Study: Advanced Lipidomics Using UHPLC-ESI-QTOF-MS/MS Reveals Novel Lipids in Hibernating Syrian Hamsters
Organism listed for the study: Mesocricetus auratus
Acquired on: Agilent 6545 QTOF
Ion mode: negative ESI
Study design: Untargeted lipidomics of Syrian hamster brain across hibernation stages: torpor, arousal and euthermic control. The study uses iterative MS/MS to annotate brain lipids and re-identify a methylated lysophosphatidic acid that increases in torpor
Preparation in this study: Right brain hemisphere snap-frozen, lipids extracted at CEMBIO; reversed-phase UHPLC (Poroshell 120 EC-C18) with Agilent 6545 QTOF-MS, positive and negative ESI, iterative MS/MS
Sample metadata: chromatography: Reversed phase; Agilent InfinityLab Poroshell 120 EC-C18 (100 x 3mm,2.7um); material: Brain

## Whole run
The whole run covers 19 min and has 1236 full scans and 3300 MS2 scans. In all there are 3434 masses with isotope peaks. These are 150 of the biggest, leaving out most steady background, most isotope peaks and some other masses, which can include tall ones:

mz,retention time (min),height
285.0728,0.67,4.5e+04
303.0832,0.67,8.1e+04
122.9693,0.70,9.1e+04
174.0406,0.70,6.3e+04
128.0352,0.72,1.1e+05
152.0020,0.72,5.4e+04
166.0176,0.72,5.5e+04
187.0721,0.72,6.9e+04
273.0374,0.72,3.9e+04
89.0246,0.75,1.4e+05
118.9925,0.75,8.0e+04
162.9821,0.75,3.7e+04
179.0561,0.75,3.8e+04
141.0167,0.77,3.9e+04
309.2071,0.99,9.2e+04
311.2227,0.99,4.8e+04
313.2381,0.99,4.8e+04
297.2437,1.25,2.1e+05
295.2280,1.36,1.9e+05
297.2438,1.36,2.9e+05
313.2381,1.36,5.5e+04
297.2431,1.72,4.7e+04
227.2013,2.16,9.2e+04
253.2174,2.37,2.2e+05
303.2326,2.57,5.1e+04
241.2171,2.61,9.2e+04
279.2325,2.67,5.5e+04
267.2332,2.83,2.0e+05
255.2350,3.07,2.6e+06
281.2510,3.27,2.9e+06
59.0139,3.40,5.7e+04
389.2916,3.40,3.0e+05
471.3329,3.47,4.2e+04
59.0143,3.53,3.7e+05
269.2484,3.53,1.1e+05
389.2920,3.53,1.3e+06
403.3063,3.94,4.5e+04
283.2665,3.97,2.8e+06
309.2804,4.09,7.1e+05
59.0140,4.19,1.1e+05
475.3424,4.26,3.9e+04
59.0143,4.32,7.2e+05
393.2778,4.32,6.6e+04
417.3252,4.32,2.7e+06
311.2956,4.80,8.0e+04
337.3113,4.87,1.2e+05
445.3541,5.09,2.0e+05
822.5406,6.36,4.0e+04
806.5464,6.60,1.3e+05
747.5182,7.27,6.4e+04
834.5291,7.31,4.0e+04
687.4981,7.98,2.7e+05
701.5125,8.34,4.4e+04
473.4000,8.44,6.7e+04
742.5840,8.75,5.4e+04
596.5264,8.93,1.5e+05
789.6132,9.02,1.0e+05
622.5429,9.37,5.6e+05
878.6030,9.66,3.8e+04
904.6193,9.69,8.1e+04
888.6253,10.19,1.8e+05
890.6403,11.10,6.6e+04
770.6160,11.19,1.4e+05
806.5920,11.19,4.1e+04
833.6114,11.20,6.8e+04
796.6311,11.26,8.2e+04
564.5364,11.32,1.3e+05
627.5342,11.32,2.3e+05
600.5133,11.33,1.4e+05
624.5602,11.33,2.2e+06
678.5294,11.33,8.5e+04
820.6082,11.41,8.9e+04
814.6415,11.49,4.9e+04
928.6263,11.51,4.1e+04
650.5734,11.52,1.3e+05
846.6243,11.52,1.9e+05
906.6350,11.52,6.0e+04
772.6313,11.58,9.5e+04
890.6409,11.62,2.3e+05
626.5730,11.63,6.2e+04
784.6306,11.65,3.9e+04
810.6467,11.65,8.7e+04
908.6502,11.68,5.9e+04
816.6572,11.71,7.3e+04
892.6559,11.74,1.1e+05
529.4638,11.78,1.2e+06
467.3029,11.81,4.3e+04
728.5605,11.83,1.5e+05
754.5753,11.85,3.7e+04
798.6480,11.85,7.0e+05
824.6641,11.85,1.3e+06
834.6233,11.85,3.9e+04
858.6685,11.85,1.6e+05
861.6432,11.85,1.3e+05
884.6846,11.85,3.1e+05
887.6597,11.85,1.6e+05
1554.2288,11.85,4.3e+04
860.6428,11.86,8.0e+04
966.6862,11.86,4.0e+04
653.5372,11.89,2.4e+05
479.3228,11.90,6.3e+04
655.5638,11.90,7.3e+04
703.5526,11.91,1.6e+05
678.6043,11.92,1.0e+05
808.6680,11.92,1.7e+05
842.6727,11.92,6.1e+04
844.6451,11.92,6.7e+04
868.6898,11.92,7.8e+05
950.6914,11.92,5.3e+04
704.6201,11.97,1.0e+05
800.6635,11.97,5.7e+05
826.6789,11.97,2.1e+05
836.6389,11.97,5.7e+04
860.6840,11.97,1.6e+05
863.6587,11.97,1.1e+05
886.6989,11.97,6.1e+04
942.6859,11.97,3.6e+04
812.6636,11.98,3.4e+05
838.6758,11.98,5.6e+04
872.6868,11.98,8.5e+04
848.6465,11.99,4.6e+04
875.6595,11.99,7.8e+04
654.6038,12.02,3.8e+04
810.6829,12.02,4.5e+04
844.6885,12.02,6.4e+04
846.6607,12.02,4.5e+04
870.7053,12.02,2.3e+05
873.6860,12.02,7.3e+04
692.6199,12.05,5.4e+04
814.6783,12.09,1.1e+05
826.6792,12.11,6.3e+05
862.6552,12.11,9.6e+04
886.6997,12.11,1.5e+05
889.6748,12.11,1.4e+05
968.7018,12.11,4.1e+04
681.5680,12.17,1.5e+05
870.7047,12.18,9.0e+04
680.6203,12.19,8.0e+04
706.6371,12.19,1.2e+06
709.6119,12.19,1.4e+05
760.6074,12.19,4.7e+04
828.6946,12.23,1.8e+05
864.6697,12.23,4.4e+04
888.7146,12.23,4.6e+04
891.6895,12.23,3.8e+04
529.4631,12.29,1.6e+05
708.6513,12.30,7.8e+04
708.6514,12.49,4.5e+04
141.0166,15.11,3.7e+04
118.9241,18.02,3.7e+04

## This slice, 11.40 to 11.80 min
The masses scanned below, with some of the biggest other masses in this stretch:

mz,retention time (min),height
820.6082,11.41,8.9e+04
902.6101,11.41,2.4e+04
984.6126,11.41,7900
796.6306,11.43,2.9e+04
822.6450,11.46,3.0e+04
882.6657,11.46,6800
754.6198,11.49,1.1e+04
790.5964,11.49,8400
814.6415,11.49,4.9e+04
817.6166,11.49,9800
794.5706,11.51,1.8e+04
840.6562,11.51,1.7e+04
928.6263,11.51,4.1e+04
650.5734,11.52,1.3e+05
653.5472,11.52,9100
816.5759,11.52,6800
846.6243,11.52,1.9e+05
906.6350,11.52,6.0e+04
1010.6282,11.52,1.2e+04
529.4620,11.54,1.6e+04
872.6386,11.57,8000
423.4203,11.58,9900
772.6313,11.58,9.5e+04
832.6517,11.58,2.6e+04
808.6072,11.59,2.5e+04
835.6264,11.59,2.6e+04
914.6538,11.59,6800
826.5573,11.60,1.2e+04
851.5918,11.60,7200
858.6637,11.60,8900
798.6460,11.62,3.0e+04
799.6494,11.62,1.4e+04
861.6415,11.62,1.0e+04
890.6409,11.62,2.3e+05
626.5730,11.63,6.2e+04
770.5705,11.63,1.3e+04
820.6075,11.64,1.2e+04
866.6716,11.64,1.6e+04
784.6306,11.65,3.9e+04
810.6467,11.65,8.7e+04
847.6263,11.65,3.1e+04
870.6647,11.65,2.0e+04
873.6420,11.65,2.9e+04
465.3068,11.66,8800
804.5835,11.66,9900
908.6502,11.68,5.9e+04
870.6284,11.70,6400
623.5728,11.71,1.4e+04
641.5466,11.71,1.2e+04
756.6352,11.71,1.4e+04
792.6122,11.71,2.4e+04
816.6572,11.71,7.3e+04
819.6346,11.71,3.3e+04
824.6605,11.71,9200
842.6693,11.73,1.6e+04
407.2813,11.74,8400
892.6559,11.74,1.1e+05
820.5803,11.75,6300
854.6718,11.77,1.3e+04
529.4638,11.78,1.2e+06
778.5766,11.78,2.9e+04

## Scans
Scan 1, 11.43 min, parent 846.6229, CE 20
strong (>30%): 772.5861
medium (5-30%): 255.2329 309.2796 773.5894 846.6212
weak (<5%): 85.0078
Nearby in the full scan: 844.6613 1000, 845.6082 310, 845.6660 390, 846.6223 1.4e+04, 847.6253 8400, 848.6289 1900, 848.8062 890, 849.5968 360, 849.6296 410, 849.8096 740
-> [M+CH3COO]- of PC 36:1, C44H86NO8P. (p = 1.00).
Peak formulas, by exact mass: m/z 846.6212 precursor | m/z 772.5861 C43H83NO8P- | m/z 309.2796 C20H37O2- | m/z 255.2329 C16H31O2-

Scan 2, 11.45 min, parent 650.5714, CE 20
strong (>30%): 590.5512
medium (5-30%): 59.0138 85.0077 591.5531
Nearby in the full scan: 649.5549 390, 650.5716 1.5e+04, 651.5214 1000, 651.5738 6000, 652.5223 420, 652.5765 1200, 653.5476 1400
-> Composition C40H76NO5-; not identified further. (p = 1.00). Class: Sphingolipids.
Peak formulas, by exact mass: m/z 590.5512 C38H72NO3- | m/z 59.0138 C2H3O2-

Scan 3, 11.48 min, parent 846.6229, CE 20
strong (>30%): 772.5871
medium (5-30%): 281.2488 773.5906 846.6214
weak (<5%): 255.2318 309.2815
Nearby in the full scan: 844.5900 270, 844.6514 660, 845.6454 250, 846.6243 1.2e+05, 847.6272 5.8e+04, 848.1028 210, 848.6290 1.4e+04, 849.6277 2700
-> [M+CH3COO]- of PC 36:1, C44H86NO8P. (p = 1.00).
Peak formulas, by exact mass: m/z 846.6214 precursor | m/z 772.5871 C43H83NO8P- | m/z 281.2488 C18H33O2-

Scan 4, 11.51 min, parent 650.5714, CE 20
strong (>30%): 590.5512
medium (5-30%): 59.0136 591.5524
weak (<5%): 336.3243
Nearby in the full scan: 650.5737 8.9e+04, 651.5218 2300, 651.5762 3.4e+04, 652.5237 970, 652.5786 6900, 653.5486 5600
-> Ion C40H76NO5-, likely [M+CH3COO]- of C38H73NO3; structure open. (p = 0.93). Class: Sphingolipids.
Peak formulas, by exact mass: m/z 590.5512 C38H72NO3- | m/z 59.0136 C2H3O2-

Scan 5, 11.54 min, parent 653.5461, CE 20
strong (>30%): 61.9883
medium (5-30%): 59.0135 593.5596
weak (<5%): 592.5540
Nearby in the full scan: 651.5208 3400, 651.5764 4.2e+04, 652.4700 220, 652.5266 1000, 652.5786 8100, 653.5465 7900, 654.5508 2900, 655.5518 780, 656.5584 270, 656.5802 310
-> Comes out with scan 4, and together they fit one molecule, C38H73NO3, as [M+CH3COO]- there and [M+NO3]- here. From this scan alone: Formula candidates: C38H73N2O6- 0.61. By mass alone: 59.0135 C2H3O2-.

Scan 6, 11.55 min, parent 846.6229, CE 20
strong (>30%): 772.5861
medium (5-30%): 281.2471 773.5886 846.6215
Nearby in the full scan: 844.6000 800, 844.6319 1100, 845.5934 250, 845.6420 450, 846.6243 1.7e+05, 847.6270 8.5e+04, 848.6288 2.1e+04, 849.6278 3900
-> [M+CH3COO]- of PC 36:1, C44H86NO8P. (p = 1.00).
Peak formulas, by exact mass: m/z 846.6215 precursor | m/z 772.5861 C43H83NO8P- | m/z 281.2471 C18H33O2-

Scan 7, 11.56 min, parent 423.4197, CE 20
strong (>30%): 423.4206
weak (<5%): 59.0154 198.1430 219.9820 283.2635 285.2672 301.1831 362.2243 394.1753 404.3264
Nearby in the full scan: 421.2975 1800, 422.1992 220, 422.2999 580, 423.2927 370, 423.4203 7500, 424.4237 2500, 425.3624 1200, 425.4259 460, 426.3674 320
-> Ion formula probably C28H55O2-.

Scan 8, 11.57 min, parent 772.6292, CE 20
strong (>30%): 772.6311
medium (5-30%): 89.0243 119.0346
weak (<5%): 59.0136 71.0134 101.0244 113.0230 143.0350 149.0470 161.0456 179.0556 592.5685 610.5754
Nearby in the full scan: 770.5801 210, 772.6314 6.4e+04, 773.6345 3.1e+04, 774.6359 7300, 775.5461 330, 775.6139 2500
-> Probably HexCer 38:0;O3, C44H87NO9, as [M-H]-. (p = 0.87).
Peak formulas, by exact mass: m/z 772.6311 precursor | m/z 610.5754 C38H76NO4- | m/z 592.5685 C38H74NO3- | m/z 179.0556 C6H11O6- | m/z 161.0456 C6H9O5- | m/z 149.0470 C8H7NO2-• | m/z 143.0350 C6H7O4- | m/z 119.0346 C4H7O4- | m/z 101.0244 C4H5O3- | m/z 89.0243 C3H5O3- | m/z 71.0134 C3H3O2- | m/z 59.0136 C2H3O2-

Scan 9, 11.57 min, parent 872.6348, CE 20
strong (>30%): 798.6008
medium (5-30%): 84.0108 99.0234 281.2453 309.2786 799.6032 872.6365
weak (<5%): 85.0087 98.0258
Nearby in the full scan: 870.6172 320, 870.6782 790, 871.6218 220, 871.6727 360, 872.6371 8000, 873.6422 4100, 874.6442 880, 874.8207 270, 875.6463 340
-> Probably PC 38:2, C46H88NO8P, as [M+CH3COO]-. (p = 0.78).
Peak formulas, by exact mass: m/z 872.6365 precursor | m/z 798.6008 C45H85NO8P- | m/z 309.2786 C20H37O2-

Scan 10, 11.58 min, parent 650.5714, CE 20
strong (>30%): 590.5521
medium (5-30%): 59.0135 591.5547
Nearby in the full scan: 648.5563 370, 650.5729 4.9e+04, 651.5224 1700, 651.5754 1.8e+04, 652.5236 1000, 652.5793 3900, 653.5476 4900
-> Composition C40H76NO5-; not identified further. (p = 1.00). Class: Sphingolipids.
Peak formulas, by exact mass: m/z 590.5521 C38H72NO3- | m/z 59.0135 C2H3O2-

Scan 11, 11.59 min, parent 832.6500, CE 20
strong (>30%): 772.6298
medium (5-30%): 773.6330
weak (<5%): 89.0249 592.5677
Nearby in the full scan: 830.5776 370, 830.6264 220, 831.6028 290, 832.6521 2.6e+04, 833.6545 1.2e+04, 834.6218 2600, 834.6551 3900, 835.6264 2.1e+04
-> Elutes with scan 8, and the two masses fit one molecule, C44H87NO9, as [M-H]- there and [M+CH3COO]- here. So this ion is probably C46H90NO11-.
Peak formulas, by exact mass: m/z 772.6298 C44H86NO9-

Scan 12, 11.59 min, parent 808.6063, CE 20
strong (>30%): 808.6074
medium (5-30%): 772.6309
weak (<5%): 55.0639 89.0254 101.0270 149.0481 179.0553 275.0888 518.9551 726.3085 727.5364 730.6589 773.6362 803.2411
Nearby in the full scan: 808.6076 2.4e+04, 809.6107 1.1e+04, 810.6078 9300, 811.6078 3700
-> Elutes with scan 8, and together they fit one molecule, C44H87NO9, as [M-H]- there and [M+Cl]- here. Probably HexCer 38:0;O3, C44H87NO9, as [M+Cl]-. This ion alone may not settle the call. (p = 0.81).
Peak formulas, by exact mass: m/z 808.6074 precursor | m/z 772.6309 C44H86NO9- | m/z 275.0888 C9H20ClO7- | m/z 179.0553 C6H11O6-

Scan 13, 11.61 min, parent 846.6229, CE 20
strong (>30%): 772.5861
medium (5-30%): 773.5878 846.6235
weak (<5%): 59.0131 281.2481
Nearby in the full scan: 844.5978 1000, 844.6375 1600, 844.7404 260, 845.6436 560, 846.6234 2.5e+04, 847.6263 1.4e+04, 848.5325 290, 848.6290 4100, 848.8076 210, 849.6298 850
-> [M+CH3COO]- of PC 36:1, C44H86NO8P. (p = 1.00).
Peak formulas, by exact mass: m/z 846.6235 precursor | m/z 772.5861 C43H83NO8P- | m/z 281.2481 C18H33O2-

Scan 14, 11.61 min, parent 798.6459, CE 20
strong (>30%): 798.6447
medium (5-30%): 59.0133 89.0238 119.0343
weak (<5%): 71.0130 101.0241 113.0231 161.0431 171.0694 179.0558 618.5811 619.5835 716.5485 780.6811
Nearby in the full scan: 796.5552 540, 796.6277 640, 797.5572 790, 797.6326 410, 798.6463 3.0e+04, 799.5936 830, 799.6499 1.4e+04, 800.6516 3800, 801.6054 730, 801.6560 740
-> Composition C46H88NO9-; not identified further. (p = 0.96).
Peak formulas, by exact mass: m/z 798.6447 precursor | m/z 618.5811 C40H76NO3- | m/z 179.0558 C6H11O6- | m/z 171.0694 C11H9NO-• | m/z 119.0343 C4H7O4- | m/z 101.0241 C4H5O3- | m/z 89.0238 C3H5O3- | m/z 71.0130 C3H3O2- | m/z 59.0133 C2H3O2-

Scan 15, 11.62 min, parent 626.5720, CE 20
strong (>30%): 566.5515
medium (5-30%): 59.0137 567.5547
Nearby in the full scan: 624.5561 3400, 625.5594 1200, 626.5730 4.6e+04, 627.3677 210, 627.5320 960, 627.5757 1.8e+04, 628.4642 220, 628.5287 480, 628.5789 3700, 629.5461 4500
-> Composition C38H76NO5-; not identified further. (p = 1.00). Class: Sphingolipids.
Peak formulas, by exact mass: m/z 566.5515 C36H72NO3- | m/z 59.0137 C2H3O2-

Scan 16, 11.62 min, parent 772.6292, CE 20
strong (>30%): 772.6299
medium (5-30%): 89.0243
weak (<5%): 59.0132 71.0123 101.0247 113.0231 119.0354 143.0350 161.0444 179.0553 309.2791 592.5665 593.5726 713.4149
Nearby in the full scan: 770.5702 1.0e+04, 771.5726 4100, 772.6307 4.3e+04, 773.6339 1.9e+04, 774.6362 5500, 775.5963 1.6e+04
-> Probably HexCer 38:0;O3, C44H87NO9, as [M-H]-. (p = 0.84).
Peak formulas, by exact mass: m/z 772.6299 precursor | m/z 592.5665 C38H74NO3- | m/z 309.2791 C20H37O2- | m/z 179.0553 C6H11O6- | m/z 161.0444 C6H9O5- | m/z 143.0350 C6H7O4- | m/z 119.0354 C4H7O4- | m/z 101.0247 C4H5O3- | m/z 89.0243 C3H5O3- | m/z 59.0132 C2H3O2-

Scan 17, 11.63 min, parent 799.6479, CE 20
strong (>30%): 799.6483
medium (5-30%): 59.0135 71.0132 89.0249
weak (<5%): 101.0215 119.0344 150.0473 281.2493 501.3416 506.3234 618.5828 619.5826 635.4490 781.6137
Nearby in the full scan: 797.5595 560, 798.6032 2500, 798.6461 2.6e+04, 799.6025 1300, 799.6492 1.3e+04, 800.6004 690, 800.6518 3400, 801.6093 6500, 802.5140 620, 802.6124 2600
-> Composition C46H88NO9-; not identified further. What was isolated is the M+1 isotope of that ion.

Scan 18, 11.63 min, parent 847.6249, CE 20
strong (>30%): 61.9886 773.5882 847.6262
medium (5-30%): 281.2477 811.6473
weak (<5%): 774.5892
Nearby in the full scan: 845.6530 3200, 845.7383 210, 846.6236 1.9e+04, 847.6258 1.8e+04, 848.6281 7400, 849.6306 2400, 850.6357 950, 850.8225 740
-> Ion formula probably C46H89NO10P-. What was isolated is the M+1 isotope of that ion. (p = 0.85)

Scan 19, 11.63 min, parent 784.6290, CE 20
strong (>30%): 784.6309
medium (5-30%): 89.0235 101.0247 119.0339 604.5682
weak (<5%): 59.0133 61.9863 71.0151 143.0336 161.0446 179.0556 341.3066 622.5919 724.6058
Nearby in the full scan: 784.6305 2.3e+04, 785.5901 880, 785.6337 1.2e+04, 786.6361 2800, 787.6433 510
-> Composition C45H86NO9-; not identified further. (p = 0.91).
Peak formulas, by exact mass: m/z 784.6309 precursor | m/z 724.6058 C43H82NO7- | m/z 622.5919 C43H76NO- | m/z 604.5682 C39H74NO3- | m/z 341.3066 C21H41O3- | m/z 179.0556 C6H11O6- | m/z 161.0446 C6H9O5- | m/z 119.0339 C4H7O4- | m/z 101.0247 C4H5O3- | m/z 89.0235 C3H5O3- | m/z 59.0133 C2H3O2-

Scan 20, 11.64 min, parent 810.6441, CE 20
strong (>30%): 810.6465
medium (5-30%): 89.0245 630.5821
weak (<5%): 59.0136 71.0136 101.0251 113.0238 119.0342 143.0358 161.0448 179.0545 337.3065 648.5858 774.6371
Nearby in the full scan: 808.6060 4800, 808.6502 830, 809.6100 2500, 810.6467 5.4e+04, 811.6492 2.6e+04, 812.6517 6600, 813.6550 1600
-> Ion formula probably C47H88NO9-. (p = 0.84).
Peak formulas, by exact mass: m/z 810.6465 precursor | m/z 630.5821 C41H76NO3- | m/z 161.0448 C6H9O5- | m/z 119.0342 C4H7O4- | m/z 113.0238 C5H5O3- | m/z 101.0251 C4H5O3- | m/z 89.0245 C3H5O3- | m/z 71.0136 C3H3O2- | m/z 59.0136 C2H3O2-

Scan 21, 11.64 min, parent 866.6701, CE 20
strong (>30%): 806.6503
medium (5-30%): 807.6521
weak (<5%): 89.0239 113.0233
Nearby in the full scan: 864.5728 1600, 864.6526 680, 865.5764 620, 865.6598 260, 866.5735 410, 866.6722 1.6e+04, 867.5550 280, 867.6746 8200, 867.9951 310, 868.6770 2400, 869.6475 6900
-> Probably HexCer 42:3;O2, C48H89NO8, as [M+CH3COO]-. (p = 0.78).
Peak formulas, by exact mass: m/z 806.6503 C48H88NO8- | m/z 89.0239 C3H5O3-

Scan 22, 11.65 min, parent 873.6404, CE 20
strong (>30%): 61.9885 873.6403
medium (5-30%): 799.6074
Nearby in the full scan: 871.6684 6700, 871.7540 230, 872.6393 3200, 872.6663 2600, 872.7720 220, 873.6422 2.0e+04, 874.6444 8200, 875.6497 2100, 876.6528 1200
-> Comes out with scan 20, and the two masses fit one molecule, C47H89NO9, as [M-H]- there and [M+NO3]- here. Without that clue: Composition C48H91NO10P-; not identified further. (p = 0.91) Class: Glycerophospholipids. What was isolated is the M+1 isotope of that ion.

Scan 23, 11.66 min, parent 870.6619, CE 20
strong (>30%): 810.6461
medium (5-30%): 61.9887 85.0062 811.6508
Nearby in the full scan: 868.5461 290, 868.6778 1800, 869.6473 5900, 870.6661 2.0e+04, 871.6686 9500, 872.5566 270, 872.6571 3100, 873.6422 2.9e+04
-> Appears at about the same time as scan 20, and the two masses fit one molecule, C47H89NO9, as [M-H]- there and [M+CH3COO]- here. Going by this scan only: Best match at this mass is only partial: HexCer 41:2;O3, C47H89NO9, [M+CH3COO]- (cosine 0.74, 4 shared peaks).

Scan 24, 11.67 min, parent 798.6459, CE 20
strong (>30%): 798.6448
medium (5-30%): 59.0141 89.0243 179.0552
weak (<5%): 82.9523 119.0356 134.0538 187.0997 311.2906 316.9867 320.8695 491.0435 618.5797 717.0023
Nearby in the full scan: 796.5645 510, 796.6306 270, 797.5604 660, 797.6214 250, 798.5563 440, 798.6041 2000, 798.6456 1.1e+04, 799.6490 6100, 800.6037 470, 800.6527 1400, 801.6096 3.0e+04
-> Tentatively the lipid HexCer 40:1;O3 (C46H89NO9, [M-H]-). (p = 0.58).
Peak formulas, by exact mass: m/z 798.6448 precursor | m/z 618.5797 C40H76NO3- | m/z 187.0997 C12H13NO-• | m/z 179.0552 C6H11O6- | m/z 119.0356 C4H7O4- | m/z 89.0243 C3H5O3- | m/z 59.0141 C2H3O2-

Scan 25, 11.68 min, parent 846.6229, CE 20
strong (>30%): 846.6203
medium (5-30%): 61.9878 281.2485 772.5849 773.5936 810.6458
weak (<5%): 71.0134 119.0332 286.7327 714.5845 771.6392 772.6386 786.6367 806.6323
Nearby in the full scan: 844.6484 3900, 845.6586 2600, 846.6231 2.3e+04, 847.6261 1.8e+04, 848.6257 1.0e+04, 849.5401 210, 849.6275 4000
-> Ion formula probably C46H89NO10P-. (p = 0.87). Class: Glycerophospholipids.
Peak formulas, by exact mass: m/z 846.6203 precursor | m/z 772.5849 C43H83NO8P- | m/z 281.2485 C18H33O2- | m/z 71.0134 C3H3O2-

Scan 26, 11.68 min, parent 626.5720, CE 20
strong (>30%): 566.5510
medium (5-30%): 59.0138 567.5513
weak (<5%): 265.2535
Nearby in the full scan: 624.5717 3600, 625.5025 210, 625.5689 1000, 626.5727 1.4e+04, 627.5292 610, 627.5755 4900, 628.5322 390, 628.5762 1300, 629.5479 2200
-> Tentatively the lipid Cer 36:0;O2 (C36H73NO3, [M+CH3COO]-). (p = 0.51).
Peak formulas, by exact mass: m/z 566.5510 C36H72NO3- | m/z 265.2535 C18H33O- | m/z 59.0138 C2H3O2-

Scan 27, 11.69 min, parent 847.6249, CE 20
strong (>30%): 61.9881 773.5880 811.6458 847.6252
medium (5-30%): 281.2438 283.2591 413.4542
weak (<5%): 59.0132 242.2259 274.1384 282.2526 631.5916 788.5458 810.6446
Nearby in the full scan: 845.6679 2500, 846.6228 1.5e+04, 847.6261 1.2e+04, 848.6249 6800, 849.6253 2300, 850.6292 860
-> Elutes with scan 19, and the two masses fit one molecule, C45H87NO9, as [M-H]- there and [M+NO3]- here. Without that clue: Ion formula probably C46H89NO10P-. What was isolated is the M+1 isotope of that ion.

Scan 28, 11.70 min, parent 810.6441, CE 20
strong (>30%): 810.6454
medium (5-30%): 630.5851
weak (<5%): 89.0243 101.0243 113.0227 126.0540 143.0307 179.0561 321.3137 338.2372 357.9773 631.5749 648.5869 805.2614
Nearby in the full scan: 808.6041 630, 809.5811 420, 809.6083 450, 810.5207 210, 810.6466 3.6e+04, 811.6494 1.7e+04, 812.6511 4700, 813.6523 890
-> Composition C47H88NO9-; not identified further.

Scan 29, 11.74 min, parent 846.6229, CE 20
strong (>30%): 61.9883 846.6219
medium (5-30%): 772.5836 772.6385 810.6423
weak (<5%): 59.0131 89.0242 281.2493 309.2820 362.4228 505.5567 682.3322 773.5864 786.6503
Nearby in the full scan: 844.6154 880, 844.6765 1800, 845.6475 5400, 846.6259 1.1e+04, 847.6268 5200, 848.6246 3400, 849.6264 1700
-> Ion formula probably C46H89NO10P-. A better scan would help confirm this. (p = 0.85).
Peak formulas, by exact mass: m/z 846.6219 precursor | m/z 772.5836 C43H83NO8P- | m/z 281.2493 C18H33O2- | m/z 89.0242 C3H5O3- | m/z 59.0131 C2H3O2-

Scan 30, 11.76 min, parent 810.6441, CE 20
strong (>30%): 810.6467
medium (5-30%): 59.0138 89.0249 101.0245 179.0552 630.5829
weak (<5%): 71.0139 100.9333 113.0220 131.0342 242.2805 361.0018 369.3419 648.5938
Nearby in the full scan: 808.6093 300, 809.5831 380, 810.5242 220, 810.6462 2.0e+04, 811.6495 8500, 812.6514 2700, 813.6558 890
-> Ion formula probably C47H88NO9-. (p = 0.75).
Peak formulas, by exact mass: m/z 810.6467 precursor | m/z 648.5938 C41H78NO4- | m/z 630.5829 C41H76NO3- | m/z 179.0552 C6H11O6- | m/z 131.0342 C5H7O4- | m/z 101.0245 C4H5O3- | m/z 89.0249 C3H5O3- | m/z 71.0139 C3H3O2- | m/z 59.0138 C2H3O2-

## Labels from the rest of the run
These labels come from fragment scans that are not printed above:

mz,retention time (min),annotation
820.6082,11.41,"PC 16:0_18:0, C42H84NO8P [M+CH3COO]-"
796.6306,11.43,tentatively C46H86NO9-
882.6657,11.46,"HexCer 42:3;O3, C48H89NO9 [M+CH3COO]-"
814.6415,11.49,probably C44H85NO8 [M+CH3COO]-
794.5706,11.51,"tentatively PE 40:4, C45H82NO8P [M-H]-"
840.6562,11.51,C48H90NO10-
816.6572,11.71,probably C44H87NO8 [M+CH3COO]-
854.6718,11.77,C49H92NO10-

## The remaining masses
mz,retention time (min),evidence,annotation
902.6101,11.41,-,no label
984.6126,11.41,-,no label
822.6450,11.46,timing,probably [M-H]- of the molecule that gives 882.6657 (HexCer 42:3;O3)
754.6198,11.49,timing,probably [M-H]- of the molecule that gives 814.6415 (C44H85NO8)
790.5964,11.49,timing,probably [M+Cl]- of the molecule that gives 814.6415 (C44H85NO8)
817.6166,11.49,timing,probably [M+NO3]- of the molecule that gives 814.6415 (C44H85NO8)
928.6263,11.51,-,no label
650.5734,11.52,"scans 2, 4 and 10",probably C38H73NO3 [M+CH3COO]-
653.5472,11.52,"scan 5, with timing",probably [M+NO3]- of the molecule that gives 650.5734 (C38H73NO3)
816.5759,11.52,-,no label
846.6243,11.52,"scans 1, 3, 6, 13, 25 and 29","PC 36:1, C44H86NO8P [M+CH3COO]-"
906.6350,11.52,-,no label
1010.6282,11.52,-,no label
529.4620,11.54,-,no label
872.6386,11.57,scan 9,"likely PC 38:2, C46H88NO8P [M+CH3COO]-"
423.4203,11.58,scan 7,tentatively C28H55O2-
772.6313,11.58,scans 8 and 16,"likely HexCer 38:0;O3, C44H87NO9 [M-H]-"
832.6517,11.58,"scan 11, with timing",probably [M+CH3COO]- of the molecule that gives 772.6313 (likely HexCer 38:0;O3)
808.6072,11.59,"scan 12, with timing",probably [M+Cl]- of the molecule that gives 772.6313 (likely HexCer 38:0;O3)
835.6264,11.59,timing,probably [M+NO3]- of the molecule that gives 772.6313 (likely HexCer 38:0;O3)
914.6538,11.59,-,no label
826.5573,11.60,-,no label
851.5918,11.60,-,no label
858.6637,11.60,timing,probably [M+CH3COO]- of the molecule that gives 798.6460 (tentatively HexCer 40:1;O3)
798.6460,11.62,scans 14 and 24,"tentatively HexCer 40:1;O3, C46H89NO9 [M-H]-"
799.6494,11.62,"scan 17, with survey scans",probably an isotope peak of 798.6460
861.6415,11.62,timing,probably [M+NO3]- of the molecule that gives 798.6460 (tentatively HexCer 40:1;O3)
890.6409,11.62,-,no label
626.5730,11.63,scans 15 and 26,"tentatively Cer 36:0;O2, C36H73NO3 [M+CH3COO]-"
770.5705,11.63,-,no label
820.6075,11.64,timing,probably [M+Cl]- of the molecule that gives 784.6306 (C45H87NO9)
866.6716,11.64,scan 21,"likely HexCer 42:3;O2, C48H89NO8 [M+CH3COO]-"
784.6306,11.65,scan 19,"C45H86NO9-, which with 820.6075 and 847.6263 fits [M-H]- of C45H87NO9"
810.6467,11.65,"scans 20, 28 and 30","tentatively C47H88NO9-, which with 870.6647 and 873.6420 fits [M-H]- of C47H89NO9"
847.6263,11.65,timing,probably [M+NO3]- of the molecule that gives 784.6306 (C45H87NO9)
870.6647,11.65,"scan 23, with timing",probably [M+CH3COO]- of the molecule that gives 810.6467 (tentatively C47H89NO9)
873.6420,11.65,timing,probably [M+NO3]- of the molecule that gives 810.6467 (tentatively C47H89NO9)
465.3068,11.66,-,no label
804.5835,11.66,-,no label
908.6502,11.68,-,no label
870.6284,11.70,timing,probably [M+CF3COO]- of the molecule that gives 816.6572 (C44H87NO8)
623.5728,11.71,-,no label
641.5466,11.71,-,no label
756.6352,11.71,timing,probably [M-H]- of the molecule that gives 816.6572 (C44H87NO8)
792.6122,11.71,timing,probably [M+Cl]- of the molecule that gives 816.6572 (C44H87NO8)
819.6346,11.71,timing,probably [M+NO3]- of the molecule that gives 816.6572 (C44H87NO8)
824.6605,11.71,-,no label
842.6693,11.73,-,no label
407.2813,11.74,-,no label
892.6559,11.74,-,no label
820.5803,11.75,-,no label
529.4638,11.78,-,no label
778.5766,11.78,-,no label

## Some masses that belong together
- At 11.46 min, 2 masses probably come from one molecule, HexCer 42:3;O3 (C48H89NO9): 882.6657 [M+CH3COO]- and 822.6450 [M-H]-.
- At 11.49 min, 4 masses probably come from one molecule, C44H85NO8: 814.6415 [M+CH3COO]-, 754.6198 [M-H]-, 790.5964 [M+Cl]- and 817.6166 [M+NO3]-.
- At 11.52 min, 2 masses probably come from one molecule, C38H73NO3: 650.5734 [M+CH3COO]- and 653.5472 [M+NO3]-.
- At 11.58 min, 4 masses probably come from one molecule, likely HexCer 38:0;O3 (C44H87NO9): 772.6313 [M-H]-, 832.6517 [M+CH3COO]-, 808.6072 [M+Cl]- and 835.6264 [M+NO3]-.
- At 11.62 min, 3 masses probably come from one molecule, tentatively HexCer 40:1;O3 (C46H89NO9): 798.6460 [M-H]-, 858.6637 [M+CH3COO]- and 861.6415 [M+NO3]-.
- At 11.65 min, 3 masses probably come from one molecule, C47H89NO9: 810.6467 [M-H]-, 870.6647 [M+CH3COO]- and 873.6420 [M+NO3]-.
- At 11.65 min, 3 masses probably come from one molecule, C45H87NO9: 784.6306 [M-H]-, 820.6075 [M+Cl]- and 847.6263 [M+NO3]-.
- At 11.71 min, 5 masses probably come from one molecule, C44H87NO8: 816.6572 [M+CH3COO]-, 756.6352 [M-H]-, 792.6122 [M+Cl]-, 819.6346 [M+NO3]- and 870.6284 [M+CF3COO]-.